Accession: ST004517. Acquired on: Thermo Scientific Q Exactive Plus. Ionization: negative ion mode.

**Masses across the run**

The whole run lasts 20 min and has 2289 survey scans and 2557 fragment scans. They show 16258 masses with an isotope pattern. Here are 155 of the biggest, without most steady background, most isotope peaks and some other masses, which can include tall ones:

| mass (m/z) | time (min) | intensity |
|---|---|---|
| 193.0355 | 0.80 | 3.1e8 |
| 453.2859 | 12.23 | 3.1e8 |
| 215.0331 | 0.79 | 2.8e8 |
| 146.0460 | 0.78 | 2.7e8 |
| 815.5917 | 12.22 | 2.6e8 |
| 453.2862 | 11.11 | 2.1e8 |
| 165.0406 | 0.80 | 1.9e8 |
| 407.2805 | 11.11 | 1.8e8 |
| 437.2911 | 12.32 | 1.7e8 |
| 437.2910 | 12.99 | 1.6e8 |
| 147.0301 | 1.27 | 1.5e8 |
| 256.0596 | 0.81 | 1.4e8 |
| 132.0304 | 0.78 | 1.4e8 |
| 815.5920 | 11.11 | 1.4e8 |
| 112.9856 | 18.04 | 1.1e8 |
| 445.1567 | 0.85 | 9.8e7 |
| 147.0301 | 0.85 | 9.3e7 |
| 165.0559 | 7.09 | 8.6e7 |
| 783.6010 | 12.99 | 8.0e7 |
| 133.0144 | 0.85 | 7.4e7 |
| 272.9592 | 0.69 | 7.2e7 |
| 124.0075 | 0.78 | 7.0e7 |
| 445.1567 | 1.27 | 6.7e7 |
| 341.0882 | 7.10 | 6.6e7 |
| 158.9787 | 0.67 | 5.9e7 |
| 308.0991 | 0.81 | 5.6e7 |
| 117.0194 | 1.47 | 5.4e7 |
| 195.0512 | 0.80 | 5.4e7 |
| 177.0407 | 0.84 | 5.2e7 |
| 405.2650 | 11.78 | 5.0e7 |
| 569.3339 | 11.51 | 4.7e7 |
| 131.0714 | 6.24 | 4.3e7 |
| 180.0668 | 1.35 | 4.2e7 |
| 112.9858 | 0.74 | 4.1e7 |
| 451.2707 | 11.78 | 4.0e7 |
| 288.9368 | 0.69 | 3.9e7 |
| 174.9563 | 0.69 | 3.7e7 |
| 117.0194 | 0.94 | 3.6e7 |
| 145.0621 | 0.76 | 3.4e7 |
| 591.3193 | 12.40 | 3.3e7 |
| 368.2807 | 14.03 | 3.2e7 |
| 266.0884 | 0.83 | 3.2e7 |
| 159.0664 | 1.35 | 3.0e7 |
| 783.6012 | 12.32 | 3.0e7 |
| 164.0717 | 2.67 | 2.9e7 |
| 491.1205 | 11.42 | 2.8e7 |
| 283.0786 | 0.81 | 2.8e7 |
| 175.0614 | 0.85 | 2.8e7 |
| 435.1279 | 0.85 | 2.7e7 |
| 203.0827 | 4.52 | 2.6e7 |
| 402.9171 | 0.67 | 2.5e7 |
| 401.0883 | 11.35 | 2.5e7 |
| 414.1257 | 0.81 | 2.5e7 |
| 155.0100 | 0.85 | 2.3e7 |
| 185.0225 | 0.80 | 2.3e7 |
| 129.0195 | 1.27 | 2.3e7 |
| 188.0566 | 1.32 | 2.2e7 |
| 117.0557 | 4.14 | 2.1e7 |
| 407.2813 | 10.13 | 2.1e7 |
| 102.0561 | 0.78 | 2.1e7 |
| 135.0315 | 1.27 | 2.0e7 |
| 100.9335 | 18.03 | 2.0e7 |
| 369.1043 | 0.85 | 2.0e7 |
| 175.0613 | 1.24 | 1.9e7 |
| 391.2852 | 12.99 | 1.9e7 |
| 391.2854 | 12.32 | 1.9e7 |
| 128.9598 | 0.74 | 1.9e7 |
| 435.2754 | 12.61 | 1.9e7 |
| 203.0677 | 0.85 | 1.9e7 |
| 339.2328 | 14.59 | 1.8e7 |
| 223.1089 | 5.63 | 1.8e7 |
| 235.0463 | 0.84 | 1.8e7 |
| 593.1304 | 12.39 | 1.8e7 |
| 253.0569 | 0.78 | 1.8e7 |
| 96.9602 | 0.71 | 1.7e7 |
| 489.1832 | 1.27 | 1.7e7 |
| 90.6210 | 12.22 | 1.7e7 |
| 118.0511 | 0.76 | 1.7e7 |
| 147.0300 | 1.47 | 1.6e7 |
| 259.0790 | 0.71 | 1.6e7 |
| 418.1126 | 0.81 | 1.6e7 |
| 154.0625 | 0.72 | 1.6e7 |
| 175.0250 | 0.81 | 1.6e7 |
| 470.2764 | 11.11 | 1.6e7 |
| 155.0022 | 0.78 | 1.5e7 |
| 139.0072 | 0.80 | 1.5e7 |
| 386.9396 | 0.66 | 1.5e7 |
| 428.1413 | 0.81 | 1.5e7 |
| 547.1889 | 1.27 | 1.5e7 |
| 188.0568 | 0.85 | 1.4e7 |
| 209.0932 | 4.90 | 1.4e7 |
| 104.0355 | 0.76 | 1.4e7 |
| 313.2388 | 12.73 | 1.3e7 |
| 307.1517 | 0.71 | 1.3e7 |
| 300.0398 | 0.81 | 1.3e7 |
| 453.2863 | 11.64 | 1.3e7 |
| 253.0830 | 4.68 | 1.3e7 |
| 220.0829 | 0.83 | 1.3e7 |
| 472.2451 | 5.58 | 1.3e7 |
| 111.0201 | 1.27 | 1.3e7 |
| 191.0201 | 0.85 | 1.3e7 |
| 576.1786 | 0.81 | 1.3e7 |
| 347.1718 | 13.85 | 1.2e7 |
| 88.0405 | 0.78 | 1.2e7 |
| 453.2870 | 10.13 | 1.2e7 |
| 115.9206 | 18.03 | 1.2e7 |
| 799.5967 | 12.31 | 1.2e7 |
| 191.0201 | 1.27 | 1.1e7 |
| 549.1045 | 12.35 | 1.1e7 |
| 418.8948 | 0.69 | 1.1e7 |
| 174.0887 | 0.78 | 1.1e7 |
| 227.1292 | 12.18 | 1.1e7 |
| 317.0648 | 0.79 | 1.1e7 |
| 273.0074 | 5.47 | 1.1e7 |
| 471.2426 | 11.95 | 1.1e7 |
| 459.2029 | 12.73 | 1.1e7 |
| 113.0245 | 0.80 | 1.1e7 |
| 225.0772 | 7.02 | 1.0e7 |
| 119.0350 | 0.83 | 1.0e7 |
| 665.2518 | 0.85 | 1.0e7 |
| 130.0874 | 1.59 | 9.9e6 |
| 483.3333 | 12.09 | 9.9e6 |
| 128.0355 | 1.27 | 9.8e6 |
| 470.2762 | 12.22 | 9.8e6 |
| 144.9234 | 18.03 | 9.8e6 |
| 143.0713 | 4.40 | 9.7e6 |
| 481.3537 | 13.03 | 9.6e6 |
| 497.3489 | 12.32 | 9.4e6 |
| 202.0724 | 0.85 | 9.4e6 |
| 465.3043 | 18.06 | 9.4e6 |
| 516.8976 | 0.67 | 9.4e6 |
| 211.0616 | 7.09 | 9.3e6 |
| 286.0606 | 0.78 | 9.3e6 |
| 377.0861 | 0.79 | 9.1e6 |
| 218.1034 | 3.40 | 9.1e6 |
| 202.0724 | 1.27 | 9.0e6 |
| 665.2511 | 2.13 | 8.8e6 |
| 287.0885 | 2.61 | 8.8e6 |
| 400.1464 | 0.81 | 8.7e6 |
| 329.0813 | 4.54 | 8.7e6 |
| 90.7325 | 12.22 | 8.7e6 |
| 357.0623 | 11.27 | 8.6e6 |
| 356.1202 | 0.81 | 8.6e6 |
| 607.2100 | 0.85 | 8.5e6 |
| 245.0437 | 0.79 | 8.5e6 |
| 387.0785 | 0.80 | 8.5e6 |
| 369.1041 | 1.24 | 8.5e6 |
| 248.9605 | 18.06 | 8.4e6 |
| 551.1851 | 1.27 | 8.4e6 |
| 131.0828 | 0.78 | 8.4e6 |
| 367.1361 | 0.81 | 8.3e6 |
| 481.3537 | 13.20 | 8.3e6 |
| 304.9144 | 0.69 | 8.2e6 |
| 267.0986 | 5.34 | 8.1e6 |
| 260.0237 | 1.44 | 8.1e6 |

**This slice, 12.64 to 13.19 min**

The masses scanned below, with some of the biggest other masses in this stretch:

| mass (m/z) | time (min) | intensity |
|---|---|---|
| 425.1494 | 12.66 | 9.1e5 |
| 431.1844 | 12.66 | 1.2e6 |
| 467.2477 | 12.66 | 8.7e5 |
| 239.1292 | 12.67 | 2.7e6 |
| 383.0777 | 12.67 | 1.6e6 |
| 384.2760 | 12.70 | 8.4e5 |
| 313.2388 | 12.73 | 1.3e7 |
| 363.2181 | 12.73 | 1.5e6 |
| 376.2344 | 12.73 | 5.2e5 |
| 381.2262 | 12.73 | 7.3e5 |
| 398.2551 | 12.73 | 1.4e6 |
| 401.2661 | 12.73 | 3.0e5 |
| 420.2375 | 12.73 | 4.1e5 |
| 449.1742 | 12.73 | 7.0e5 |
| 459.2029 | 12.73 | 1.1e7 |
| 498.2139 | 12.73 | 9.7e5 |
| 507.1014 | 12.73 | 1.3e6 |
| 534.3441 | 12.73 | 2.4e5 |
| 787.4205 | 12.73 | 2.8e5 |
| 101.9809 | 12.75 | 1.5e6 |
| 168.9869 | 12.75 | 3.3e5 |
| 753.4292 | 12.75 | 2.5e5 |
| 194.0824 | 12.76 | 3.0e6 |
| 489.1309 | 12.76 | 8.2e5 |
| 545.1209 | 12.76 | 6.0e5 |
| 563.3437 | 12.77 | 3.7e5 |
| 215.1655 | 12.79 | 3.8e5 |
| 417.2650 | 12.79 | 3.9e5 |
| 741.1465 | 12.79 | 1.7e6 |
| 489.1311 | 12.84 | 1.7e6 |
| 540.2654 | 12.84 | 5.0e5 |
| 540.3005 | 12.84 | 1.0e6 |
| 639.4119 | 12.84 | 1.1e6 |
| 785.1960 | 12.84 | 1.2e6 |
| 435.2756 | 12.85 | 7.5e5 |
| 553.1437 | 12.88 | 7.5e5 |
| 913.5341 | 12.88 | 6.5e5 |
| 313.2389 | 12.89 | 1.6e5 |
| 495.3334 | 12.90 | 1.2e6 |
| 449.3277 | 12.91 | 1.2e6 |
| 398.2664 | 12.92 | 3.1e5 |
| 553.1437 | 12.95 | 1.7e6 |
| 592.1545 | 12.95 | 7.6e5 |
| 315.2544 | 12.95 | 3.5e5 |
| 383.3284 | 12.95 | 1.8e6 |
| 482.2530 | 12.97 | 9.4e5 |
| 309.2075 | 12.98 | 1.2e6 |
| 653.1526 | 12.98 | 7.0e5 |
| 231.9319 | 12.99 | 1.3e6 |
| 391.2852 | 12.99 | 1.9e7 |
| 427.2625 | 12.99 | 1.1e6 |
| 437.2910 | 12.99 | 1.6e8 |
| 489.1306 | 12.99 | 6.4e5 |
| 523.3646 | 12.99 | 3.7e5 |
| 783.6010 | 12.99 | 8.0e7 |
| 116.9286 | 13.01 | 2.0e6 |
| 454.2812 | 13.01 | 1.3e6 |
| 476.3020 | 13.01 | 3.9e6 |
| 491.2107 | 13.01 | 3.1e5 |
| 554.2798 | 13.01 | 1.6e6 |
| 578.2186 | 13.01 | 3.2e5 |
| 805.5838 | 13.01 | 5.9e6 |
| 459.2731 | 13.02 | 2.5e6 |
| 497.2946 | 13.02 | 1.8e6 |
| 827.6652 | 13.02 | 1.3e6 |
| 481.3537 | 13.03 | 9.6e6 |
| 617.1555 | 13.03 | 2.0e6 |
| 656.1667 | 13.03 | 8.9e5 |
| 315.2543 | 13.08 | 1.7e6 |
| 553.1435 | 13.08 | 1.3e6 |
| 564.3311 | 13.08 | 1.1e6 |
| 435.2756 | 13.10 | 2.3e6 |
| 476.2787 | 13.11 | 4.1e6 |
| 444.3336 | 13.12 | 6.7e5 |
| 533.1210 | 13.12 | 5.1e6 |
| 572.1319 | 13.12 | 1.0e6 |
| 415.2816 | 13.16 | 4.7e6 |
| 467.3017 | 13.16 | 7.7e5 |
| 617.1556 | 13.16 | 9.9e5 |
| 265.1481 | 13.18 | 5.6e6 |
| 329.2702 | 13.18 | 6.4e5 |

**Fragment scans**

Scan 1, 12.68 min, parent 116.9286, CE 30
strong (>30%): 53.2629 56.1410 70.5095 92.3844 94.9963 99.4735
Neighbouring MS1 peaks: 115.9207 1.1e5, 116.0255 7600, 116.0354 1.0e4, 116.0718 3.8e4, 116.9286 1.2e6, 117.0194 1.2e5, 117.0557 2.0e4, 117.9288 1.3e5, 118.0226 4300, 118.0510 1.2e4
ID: Reads as inorganic or metal-containing ion. A better scan would help confirm this.

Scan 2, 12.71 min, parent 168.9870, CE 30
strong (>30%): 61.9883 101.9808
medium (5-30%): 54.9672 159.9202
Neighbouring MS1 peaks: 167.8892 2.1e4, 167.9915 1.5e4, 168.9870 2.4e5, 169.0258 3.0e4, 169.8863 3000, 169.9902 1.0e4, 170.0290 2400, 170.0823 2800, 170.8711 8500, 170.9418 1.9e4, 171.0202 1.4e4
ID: Reads as inorganic or metal-containing ion.

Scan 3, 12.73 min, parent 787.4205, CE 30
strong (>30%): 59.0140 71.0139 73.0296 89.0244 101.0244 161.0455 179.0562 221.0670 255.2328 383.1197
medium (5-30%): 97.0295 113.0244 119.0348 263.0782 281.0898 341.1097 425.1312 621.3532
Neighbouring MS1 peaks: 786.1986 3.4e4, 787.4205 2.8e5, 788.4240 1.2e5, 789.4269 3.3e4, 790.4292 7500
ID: Unknown.

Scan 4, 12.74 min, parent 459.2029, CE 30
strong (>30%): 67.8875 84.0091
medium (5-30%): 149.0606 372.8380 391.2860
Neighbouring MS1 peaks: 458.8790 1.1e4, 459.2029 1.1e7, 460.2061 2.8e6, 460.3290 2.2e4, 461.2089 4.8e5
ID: Best ion formula, uncertain: C25H31O8-. A better scan would help confirm this. Some main peaks are unassigned, so the spectrum may be mixed.

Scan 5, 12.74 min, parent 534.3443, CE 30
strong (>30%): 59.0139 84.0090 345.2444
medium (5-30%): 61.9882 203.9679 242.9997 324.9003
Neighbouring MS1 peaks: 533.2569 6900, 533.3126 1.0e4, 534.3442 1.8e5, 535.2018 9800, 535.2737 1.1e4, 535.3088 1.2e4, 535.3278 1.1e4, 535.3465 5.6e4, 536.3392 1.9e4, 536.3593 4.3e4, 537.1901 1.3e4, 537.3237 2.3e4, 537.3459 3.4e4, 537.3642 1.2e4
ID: Unassigned.

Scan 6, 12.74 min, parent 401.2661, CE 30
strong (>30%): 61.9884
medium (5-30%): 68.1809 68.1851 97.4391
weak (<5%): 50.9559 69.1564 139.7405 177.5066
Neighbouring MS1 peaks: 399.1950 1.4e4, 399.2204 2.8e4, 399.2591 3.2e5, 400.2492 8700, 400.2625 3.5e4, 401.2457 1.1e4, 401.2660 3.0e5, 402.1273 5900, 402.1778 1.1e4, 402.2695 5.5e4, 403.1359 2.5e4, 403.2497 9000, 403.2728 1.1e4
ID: Best ion formula, uncertain: C20H37N2O6-. A better scan would help confirm this.

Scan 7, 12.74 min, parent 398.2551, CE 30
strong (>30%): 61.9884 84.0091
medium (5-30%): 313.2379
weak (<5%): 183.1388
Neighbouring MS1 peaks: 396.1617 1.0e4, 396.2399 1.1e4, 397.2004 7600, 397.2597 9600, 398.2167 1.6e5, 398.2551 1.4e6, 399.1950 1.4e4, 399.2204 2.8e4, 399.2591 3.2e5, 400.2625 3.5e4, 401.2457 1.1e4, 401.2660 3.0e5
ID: Formula only (level 4): ion C21H36NO6-; adduct uncertain.

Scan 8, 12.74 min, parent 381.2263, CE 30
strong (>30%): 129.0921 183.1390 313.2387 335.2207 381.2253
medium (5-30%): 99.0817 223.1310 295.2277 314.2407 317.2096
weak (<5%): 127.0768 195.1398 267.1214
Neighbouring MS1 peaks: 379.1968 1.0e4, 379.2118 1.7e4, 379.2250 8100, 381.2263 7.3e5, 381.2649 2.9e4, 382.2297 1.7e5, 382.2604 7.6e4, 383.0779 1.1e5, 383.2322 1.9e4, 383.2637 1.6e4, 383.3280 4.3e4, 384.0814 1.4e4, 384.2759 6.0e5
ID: Precursor loses CH2O2 to 335.2207. Best ion formula, uncertain: C19H34NaO6-. Another ion of the same compound would help confirm this.

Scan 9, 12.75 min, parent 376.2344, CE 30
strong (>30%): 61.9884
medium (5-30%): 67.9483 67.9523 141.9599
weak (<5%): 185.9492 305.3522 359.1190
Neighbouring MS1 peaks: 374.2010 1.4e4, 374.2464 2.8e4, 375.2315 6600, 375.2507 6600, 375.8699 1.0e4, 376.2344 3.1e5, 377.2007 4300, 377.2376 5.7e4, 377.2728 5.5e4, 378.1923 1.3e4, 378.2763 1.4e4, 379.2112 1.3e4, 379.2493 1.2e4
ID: Ion formula C18H34NO7-; adduct and structure open. A better scan would help confirm this.

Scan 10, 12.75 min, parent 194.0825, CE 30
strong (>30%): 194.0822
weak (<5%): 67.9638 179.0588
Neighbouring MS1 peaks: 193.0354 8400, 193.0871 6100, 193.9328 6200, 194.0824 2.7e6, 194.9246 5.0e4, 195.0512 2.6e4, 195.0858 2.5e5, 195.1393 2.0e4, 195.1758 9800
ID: Likely formula C10H13NO3 ([M-H]-, ion C10H12NO3-). A better scan would help confirm this.

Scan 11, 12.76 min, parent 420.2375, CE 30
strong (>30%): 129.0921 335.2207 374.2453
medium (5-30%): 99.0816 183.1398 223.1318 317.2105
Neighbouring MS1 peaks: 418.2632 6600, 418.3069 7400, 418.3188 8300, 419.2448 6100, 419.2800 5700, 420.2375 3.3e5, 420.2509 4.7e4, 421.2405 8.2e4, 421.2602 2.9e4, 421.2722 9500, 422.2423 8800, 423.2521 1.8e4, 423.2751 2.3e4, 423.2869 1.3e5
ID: No annotation.

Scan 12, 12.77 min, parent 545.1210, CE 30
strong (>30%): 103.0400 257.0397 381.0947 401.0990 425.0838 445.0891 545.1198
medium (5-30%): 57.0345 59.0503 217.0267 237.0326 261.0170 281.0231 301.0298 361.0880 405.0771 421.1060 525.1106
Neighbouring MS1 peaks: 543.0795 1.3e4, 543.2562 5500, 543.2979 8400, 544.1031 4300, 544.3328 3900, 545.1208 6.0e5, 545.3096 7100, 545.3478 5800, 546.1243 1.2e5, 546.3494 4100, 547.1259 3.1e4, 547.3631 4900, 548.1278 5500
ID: No confident match or formula.

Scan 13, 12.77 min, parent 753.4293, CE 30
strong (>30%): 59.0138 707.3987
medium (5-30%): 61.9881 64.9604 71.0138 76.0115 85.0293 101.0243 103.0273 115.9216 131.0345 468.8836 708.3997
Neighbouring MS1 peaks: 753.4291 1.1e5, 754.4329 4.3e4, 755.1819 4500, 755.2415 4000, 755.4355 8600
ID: Not annotated.

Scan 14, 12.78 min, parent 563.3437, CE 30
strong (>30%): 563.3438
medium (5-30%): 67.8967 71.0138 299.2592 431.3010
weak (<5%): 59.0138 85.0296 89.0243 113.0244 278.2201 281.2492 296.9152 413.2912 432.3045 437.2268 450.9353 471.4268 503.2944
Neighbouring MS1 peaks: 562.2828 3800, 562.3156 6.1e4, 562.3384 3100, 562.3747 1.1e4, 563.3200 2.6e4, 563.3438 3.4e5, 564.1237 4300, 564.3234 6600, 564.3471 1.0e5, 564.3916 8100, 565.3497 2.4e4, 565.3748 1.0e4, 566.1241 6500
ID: Likely formula C28H52O11 ([M-H]-, ion C28H51O11-).

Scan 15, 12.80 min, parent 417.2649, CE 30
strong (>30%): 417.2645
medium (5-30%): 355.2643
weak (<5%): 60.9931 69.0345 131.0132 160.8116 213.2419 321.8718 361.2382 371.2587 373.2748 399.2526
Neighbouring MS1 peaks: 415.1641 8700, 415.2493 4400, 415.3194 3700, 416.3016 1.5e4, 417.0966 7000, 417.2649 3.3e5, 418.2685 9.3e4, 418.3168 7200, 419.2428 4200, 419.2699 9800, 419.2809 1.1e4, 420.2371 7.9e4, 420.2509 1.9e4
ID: Ion formula C25H37O5-; adduct and structure open.

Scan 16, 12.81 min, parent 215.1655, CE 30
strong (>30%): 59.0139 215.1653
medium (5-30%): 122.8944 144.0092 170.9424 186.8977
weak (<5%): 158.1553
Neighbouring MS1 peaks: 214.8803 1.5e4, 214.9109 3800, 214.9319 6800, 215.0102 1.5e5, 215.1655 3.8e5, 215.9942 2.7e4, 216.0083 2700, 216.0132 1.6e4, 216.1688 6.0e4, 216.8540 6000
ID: Ion formula C12H23O3-; adduct and structure open.

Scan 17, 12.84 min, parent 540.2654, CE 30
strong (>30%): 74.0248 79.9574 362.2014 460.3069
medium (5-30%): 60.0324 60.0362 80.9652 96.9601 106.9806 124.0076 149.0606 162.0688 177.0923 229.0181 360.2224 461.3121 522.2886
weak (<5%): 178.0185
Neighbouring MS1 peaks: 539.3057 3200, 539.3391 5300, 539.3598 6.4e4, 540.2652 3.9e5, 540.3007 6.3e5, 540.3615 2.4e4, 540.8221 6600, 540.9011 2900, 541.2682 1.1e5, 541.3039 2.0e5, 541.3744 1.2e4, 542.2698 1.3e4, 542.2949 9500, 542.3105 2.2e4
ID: Likely formula C27H43NO8S ([M-H]-, ion C27H42NO8S-). Likely class: Carboxylic acids and derivatives.

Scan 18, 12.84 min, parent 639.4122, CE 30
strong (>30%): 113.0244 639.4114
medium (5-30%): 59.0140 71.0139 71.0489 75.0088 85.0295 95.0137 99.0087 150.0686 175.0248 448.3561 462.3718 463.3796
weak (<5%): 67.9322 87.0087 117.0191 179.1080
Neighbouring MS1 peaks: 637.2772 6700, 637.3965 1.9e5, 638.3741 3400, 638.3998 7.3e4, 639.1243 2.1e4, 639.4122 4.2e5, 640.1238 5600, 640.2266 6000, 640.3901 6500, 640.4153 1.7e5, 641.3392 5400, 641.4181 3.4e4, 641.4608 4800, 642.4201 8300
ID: Ion formula C35H59O10-; adduct and structure open.

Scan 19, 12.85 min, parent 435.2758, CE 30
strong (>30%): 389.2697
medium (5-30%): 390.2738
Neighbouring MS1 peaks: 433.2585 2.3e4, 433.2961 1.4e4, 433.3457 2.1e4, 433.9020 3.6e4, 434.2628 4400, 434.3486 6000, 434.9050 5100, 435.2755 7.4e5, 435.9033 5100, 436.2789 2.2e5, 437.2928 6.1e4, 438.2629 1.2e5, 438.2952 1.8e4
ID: Ion formula C25H39O6-; adduct and structure open.

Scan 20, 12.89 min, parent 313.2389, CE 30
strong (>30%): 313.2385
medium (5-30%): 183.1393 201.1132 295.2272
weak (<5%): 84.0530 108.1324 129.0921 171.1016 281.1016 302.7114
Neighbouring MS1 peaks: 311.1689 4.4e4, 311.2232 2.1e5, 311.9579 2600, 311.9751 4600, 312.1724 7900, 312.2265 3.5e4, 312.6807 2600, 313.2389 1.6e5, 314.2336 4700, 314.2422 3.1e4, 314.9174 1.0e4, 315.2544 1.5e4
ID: Precursor loses H2O to 295.2272. Likely formula C18H34O4 ([M-H]-, ion C18H33O4-).

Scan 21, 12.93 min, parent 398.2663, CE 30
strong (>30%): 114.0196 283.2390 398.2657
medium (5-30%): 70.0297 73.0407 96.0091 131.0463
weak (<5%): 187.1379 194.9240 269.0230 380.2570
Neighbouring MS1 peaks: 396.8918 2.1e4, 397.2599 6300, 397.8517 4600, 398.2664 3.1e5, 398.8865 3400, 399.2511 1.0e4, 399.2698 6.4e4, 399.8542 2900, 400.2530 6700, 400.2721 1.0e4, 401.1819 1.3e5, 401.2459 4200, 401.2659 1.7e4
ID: Ion formula C20H36N3O5-; adduct and structure open. Likely class: Carboxylic acids and derivatives.

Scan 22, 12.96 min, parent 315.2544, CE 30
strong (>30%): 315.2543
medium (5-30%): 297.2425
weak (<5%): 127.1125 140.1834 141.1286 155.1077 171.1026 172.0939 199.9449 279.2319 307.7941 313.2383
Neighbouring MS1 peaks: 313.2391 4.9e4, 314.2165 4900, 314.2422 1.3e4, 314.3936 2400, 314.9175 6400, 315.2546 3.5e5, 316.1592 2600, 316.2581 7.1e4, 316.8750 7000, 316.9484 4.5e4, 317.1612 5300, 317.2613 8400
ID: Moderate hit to 9,10-Dihydroxystearic acid, CCCCCCCCC(O)C(O)CCCCCCCC(=O)O; C18H36O4 as [M-H]-. The formula is firmer than the structure. The spectrum does not place double bonds or branches.

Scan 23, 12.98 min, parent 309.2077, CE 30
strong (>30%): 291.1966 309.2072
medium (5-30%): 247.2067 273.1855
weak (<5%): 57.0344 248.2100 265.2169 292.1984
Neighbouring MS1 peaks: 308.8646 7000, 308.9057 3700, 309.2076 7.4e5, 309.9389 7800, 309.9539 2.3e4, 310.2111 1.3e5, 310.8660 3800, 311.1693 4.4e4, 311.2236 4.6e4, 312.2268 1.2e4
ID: Likely formula C18H30O4 ([M-H]-, ion C18H29O4-).

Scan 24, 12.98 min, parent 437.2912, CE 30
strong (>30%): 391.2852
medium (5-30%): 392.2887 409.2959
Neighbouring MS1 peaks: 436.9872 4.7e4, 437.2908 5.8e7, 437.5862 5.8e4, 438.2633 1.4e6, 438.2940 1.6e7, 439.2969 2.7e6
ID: Ion formula C25H41O6-; adduct and structure open.

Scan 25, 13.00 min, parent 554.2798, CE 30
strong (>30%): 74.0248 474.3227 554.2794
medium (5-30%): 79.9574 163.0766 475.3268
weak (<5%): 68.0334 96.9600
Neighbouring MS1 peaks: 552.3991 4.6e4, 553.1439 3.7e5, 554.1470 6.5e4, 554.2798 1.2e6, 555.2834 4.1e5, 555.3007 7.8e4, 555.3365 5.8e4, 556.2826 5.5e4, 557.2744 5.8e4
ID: Best formula C28H45NO8S as [M-H]-; not identified further.

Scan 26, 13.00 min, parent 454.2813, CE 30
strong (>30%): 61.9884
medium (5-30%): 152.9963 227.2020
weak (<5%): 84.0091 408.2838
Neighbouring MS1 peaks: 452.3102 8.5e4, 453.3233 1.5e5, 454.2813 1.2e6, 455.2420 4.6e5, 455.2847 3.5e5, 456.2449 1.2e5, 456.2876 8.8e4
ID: Elutes with scan 24, and the two masses fit one molecule, C24H40O4, as [M+HCOO]- there and [M+NO3]- here. So this ion is probably C24H40NO7-.

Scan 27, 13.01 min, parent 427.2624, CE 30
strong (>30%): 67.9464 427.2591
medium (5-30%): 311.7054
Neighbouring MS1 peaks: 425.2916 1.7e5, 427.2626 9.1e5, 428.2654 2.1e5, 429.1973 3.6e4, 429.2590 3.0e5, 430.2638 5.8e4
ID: Elutes with scan 24, and the two masses fit one molecule, C24H40O4, as [M+HCOO]- there and [M+Cl]- here. That would make the ion C24H40ClO4-.

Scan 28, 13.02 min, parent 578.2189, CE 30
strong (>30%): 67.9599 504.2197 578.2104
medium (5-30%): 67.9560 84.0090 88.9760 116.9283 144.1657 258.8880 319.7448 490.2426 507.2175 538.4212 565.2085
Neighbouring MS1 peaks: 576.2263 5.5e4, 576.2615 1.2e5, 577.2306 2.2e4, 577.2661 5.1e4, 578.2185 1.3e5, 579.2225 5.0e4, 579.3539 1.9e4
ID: Precursor loses C2H2O3 to 504.2197.

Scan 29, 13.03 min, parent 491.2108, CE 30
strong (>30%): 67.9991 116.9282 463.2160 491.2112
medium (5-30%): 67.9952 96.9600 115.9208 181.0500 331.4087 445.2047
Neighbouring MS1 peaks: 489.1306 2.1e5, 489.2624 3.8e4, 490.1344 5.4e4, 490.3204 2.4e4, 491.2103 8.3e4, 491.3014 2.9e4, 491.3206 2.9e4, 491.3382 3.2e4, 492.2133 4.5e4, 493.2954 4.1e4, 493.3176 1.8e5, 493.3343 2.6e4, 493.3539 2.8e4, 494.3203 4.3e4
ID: Precursor loses CO to 463.2160. The spectrum may be mixed.

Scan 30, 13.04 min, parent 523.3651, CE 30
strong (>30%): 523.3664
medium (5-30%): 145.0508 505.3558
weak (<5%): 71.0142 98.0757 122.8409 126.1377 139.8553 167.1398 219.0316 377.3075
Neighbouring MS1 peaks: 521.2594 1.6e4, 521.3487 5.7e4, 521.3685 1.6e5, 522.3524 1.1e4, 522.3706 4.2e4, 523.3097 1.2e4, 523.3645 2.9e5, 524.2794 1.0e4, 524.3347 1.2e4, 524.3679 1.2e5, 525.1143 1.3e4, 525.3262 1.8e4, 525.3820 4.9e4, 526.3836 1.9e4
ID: Precursor loses C6H10O4 to 377.3075. Best ion formula, uncertain: C30H51O7-.

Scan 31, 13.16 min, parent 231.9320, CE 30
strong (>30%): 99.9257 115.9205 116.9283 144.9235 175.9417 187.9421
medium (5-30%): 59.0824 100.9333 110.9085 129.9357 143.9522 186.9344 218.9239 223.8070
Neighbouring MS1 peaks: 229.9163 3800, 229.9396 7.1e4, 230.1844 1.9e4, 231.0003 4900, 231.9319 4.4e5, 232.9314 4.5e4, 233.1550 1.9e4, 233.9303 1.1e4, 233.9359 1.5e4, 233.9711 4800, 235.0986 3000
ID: Reads as inorganic or metal-containing ion.

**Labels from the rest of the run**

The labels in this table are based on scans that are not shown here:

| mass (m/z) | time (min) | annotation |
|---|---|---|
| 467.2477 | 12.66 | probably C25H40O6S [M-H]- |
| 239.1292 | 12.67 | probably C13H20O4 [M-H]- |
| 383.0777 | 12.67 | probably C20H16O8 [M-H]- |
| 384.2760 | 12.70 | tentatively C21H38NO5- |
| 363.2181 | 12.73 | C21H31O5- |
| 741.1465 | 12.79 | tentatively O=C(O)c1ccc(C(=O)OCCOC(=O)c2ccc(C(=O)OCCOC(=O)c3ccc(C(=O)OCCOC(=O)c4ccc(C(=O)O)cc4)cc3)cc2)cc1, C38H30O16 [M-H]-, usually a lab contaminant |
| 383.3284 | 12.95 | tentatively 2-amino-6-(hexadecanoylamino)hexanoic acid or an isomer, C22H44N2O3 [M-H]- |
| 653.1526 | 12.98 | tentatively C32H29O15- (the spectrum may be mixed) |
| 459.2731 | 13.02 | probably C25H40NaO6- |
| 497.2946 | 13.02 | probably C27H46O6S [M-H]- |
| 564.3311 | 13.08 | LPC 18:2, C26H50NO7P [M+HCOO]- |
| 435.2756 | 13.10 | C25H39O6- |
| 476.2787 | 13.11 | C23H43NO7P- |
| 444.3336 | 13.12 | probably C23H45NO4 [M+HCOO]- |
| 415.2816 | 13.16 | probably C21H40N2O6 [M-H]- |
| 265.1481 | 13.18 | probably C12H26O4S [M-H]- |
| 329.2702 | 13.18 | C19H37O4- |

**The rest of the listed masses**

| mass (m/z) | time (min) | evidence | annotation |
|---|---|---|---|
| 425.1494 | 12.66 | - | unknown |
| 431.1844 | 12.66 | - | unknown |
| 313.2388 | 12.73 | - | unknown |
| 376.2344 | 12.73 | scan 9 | probably C18H34NO7- |
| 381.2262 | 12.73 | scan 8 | tentatively C19H34NaO6- |
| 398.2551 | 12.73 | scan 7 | C21H36NO6- |
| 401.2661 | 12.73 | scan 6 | tentatively C20H37N2O6- |
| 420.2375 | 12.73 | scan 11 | unknown |
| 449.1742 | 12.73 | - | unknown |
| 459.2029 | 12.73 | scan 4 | tentatively C25H31O8- (the spectrum may be mixed) |
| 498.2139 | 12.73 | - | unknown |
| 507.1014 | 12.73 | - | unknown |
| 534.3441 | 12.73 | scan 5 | unknown |
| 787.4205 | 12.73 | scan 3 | unknown |
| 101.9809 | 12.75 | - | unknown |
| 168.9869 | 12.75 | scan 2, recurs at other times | probably an inorganic or metal-containing ion (perhaps background, or a peak's tail) |
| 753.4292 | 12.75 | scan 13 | unknown |
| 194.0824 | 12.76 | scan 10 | probably C10H13NO3 [M-H]- |
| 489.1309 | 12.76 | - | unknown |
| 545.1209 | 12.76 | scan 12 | unknown |
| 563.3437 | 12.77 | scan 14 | probably C28H52O11 [M-H]- |
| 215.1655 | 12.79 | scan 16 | C12H23O3- |
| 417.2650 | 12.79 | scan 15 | C25H37O5- |
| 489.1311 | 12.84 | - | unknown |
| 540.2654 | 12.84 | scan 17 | probably C27H43NO8S [M-H]- |
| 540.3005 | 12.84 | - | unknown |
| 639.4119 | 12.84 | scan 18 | C35H59O10- |
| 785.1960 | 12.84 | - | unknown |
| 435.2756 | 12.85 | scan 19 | C25H39O6- |
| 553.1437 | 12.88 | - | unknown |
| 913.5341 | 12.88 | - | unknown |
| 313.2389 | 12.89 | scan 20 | probably C18H34O4 [M-H]- |
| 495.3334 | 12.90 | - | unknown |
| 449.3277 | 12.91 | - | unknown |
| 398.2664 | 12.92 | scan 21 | C20H36N3O5- |
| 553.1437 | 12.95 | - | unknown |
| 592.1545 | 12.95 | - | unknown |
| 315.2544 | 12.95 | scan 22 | tentatively 9,10-Dihydroxystearic acid or an isomer, C18H36O4 [M-H]- |
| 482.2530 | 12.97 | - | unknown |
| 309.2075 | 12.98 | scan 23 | probably C18H30O4 [M-H]- |
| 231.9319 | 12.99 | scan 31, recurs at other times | probably an inorganic or metal-containing ion (perhaps background, or a peak's tail) |
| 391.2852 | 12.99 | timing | probably [M-H]- of the molecule that gives 437.2910 (C24H40O4) |
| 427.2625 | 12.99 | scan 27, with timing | probably [M+Cl]- of the molecule that gives 437.2910 (C24H40O4) |
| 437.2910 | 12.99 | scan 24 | C25H41O6-, which with 391.2852, 427.2625 and 454.2812 fits [M+HCOO]- of C24H40O4 |
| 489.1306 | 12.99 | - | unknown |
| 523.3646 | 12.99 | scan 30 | tentatively C30H51O7- |
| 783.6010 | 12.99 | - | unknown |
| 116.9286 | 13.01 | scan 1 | probably an inorganic or metal-containing ion |
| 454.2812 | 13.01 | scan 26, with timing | probably [M+NO3]- of the molecule that gives 437.2910 (C24H40O4) |
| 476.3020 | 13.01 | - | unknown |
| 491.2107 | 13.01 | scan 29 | unknown |
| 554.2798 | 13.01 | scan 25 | probably C28H45NO8S [M-H]- |
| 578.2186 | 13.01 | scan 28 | unknown |
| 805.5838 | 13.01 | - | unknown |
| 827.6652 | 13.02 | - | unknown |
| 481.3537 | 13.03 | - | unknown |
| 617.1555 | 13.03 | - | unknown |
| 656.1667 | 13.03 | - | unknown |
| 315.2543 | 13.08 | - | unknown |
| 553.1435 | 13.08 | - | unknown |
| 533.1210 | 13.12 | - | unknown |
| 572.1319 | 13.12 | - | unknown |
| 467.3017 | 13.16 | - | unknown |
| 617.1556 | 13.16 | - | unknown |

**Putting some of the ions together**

- At 12.99 min, 4 masses probably come from one molecule, C24H40O4: 437.2910 [M+HCOO]-, 391.2852 [M-H]-, 427.2625 [M+Cl]- and 454.2812 [M+NO3]-.